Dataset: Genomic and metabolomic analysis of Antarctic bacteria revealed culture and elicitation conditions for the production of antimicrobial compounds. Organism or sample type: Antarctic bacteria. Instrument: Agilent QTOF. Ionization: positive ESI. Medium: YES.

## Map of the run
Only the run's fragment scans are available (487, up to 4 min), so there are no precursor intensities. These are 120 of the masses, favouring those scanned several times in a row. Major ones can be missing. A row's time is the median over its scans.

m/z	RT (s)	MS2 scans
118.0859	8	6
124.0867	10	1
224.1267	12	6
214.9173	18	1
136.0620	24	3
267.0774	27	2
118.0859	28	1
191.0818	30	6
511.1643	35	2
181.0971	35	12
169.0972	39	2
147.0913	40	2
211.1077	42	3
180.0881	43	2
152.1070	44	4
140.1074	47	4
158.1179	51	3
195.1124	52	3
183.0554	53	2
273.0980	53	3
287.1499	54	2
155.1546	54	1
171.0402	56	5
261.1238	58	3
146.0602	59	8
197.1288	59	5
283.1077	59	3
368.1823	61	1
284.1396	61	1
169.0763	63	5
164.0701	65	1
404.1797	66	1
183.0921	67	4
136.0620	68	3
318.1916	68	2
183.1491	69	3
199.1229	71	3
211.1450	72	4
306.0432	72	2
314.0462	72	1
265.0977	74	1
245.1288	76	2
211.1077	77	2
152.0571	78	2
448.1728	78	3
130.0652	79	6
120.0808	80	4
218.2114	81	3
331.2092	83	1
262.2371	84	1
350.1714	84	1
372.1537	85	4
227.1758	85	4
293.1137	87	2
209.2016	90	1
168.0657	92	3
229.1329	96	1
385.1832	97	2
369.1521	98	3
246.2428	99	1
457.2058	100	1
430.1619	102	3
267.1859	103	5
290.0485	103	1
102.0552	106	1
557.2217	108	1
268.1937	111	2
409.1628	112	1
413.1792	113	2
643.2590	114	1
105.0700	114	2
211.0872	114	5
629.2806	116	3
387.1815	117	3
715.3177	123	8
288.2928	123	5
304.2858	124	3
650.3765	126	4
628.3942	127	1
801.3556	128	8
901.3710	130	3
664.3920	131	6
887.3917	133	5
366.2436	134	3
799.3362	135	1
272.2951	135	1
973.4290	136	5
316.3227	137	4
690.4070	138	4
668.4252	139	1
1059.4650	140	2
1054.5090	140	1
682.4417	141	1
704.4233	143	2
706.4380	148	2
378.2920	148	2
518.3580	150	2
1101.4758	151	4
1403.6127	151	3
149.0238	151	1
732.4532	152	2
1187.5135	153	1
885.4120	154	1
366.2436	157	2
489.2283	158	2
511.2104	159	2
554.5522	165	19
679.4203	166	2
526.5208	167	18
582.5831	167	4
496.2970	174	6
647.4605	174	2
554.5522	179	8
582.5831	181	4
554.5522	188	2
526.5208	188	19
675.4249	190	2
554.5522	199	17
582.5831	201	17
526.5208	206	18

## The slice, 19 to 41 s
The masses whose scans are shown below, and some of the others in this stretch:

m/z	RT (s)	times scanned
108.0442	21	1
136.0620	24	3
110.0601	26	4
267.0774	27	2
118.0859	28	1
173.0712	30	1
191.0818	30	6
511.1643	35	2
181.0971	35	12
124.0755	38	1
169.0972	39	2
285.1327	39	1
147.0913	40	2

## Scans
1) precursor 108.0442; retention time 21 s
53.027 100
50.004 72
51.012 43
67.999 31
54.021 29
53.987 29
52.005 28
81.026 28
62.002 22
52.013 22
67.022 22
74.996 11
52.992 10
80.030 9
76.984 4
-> C6H6NO+; most likely C6H5NO as [M+H]+. No structure assigned. A better scan would help confirm this.
Peak assignments:
- 50.004: C3N+ loss of C3H6O
- 62.002: C4N+ loss of C2H6O
Ranked candidates for C6H5NO [M+H]+:
- Nitrosobenzene, O=Nc1ccccc1 0.23
- Pyridine-3-carbaldehyde, O=Cc1cccnc1 0.09
- 4-ethynyl-2-methyl-1,3-oxazole, C#Cc1coc(C)n1 0.03
- none of these 0.65

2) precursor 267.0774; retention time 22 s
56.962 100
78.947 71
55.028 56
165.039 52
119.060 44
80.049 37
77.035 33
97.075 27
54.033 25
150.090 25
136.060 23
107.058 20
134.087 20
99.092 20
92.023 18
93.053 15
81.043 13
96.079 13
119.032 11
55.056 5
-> Low-mass fragments fit 99.092 C5H11N2+, 55.028 C2H3N2+, 54.033 C3H4N+.

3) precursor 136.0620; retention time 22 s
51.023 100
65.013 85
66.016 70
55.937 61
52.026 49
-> Tentative composition C5H6N5+.
Peak assignments:
- 65.013: C3HN2+ loss of C2H5N3

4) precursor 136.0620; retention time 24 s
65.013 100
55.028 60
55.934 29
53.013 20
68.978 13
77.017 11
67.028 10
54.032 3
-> The ion is C5H6N5+.
Peak assignments:
- 53.013: C2HN2+ loss of C3H5N3
- 55.028: C2H3N2+ loss of C3H3N3
- 65.013: C3HN2+ loss of C2H5N3
- 67.028: C3H3N2+ loss of C2H3N3

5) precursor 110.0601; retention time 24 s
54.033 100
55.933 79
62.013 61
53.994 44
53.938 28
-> The ion is C6H8NO+. A better scan would help confirm this. Much of the strong signal is not assigned to this ion.

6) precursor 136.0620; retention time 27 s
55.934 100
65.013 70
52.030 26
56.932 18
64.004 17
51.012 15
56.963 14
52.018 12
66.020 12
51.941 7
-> Tentative composition C5H6N5+. Much of the strong signal is not assigned to this ion.

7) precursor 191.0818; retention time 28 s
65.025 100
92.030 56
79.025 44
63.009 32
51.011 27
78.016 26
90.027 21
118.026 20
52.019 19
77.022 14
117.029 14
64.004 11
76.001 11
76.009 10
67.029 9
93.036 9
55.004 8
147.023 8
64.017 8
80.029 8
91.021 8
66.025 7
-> The ion is C10H11N2O2+. A better scan would help confirm this. Much of the strong signal is not assigned to this ion.

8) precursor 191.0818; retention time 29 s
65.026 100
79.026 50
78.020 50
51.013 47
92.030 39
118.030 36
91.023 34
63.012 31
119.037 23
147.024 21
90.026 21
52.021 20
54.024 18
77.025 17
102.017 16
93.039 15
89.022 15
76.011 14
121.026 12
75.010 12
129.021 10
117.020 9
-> The ion is C10H11N2O2+. A better scan would help confirm this. Much of the strong signal is not assigned to this ion.

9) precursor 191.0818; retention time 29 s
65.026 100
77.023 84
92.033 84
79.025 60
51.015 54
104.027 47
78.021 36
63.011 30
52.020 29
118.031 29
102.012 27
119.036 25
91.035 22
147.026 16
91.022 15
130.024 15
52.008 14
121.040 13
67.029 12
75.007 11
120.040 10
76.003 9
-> The ion is C10H11N2O2+. A better scan would help confirm this. Much of the strong signal is not assigned to this ion.

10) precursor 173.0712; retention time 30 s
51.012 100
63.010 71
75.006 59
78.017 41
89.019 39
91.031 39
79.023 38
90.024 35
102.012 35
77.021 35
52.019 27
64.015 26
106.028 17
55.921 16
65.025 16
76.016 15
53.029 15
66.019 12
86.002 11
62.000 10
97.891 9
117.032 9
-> Low-mass fragments fit 52.019 C3H2N+.

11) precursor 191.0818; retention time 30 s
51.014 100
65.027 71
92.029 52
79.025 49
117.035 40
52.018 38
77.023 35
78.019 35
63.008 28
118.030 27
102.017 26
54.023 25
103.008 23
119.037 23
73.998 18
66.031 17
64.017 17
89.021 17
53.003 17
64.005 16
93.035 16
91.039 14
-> The ion is C10H11N2O2+. A better scan would help confirm this. Much of the strong signal is not assigned to this ion.

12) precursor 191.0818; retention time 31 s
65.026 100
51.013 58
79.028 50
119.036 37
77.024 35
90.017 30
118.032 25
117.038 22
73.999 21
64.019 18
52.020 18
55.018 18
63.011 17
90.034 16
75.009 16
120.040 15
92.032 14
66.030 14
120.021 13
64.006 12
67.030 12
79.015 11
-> C10H11N2O2+; most likely C10H10N2O2 as [M+H]+. No structure assigned. A better scan would help confirm this.
Peak assignments:
- 55.018: C3H3O+
- 64.019: C4H2N+
- 79.028: C4H3N2+
- 90.034: C6H4N+

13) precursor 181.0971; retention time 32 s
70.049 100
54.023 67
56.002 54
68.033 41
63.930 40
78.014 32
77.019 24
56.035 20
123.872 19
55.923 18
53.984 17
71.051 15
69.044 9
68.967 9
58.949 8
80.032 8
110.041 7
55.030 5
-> Tentative composition C9H13N2O2+. A better scan would help confirm this. Much of the strong signal is not assigned to this ion.

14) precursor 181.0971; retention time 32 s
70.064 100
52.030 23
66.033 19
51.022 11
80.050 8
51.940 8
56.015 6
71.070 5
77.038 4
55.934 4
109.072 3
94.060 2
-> Tentative composition C9H13N2O2+.
Peak assignments:
- 51.022: C4H3+
- 66.033: C4H4N+
- 70.064: C4H8N+
- 77.038: C6H5+
- 80.050: C5H6N+

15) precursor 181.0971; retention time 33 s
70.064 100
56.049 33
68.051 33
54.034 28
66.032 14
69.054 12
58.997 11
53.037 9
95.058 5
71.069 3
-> The ion is C9H13N2O2+.
Peak assignments:
- 53.037: C4H5+
- 54.034: C3H4N+
- 56.049: C3H6N+
- 66.032: C4H4N+
- 70.064: C4H8N+

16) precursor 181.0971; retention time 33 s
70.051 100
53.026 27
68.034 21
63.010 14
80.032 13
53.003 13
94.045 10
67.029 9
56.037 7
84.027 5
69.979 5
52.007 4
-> Tentative composition C9H13N2O2+. A better scan would help confirm this.
Peak assignments:
- 53.003: C3HO+
- 67.029: C3H3N2+

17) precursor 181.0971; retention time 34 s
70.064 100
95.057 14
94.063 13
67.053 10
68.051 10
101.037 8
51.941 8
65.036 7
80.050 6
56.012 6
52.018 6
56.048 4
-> Tentative composition C9H13N2O2+.
Peak assignments:
- 52.018: C3H2N+
- 56.012: C2H2NO+
- 56.048: C3H6N+
- 67.053: C5H7+
- 70.064: C4H8N+
- 80.050: C5H6N+
- 94.063: C6H8N+ loss of C3H5NO2
- 101.037: C8H5+

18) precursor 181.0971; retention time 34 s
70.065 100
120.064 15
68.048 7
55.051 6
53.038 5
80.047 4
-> The ion is C9H13N2O2+.
Peak assignments:
- 53.038: C4H5+
- 68.048: C4H6N+
- 70.065: C4H8N+

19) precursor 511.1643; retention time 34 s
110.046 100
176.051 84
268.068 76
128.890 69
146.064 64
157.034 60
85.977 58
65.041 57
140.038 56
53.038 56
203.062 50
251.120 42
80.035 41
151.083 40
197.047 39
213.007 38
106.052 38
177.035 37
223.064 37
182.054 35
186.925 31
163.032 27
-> Not annotated.

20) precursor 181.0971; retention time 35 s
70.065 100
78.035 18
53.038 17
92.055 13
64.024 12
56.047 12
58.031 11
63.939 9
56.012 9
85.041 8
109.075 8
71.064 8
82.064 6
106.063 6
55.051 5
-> The ion is C9H13N2O2+.
Peak assignments:
- 53.038: C4H5+
- 56.012: C2H2NO+
- 70.065: C4H8N+
- 78.035: C5H4N+
- 82.064: C5H8N+ loss of C4H5NO2
- 109.075: C6H9N2+ loss of C3H4O2

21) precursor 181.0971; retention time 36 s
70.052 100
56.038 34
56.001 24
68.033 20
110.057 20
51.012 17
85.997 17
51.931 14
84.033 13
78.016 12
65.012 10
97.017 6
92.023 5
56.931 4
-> Tentative composition C9H13N2O2+. A better scan would help confirm this.
Peak assignments:
- 65.012: C3HN2+

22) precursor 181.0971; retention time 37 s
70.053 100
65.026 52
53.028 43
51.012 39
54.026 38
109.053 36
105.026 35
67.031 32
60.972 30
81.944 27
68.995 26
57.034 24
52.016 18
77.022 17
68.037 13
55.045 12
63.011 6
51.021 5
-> Tentative composition C9H13N2O2+. A better scan would help confirm this. Much of the strong signal is not assigned to this ion.

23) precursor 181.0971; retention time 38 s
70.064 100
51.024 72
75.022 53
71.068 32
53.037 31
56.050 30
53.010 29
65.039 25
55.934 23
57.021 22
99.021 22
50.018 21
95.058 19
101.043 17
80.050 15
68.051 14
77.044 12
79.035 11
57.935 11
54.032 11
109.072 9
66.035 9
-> Tentative composition C9H13N2O2+.
Peak assignments:
- 51.024: C4H3+
- 53.037: C4H5+
- 54.032: C3H4N+
- 56.050: C3H6N+
- 65.039: C5H5+
- 70.064: C4H8N+
- 80.050: C5H6N+

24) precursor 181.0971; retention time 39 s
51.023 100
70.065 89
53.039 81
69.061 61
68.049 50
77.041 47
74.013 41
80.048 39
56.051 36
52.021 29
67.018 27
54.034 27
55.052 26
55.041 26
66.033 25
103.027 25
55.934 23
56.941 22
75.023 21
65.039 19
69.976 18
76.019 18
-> Tentative composition C9H13N2O2+.
Peak assignments:
- 51.023: C4H3+
- 53.039: C4H5+
- 54.034: C3H4N+
- 65.039: C5H5+
- 66.033: C4H4N+
- 67.018: C4H3O+
- 68.049: C4H6N+
- 70.065: C4H8N+
- 80.048: C5H6N+

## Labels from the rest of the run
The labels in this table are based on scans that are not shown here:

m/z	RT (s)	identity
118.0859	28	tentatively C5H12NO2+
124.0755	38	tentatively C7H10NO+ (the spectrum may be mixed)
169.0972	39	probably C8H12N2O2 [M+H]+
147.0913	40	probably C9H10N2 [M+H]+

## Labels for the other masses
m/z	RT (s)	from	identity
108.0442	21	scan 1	probably C6H5NO [M+H]+
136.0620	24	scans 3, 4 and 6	tentatively C5H6N5+
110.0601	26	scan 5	probably C6H8NO+ (the spectrum may be mixed)
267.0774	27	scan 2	unlabelled
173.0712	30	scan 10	unlabelled
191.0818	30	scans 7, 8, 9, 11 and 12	probably C10H10N2O2 [M+H]+
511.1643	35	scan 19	unlabelled
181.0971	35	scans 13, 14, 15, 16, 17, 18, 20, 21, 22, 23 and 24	tentatively C9H13N2O2+ (the spectrum may be mixed)
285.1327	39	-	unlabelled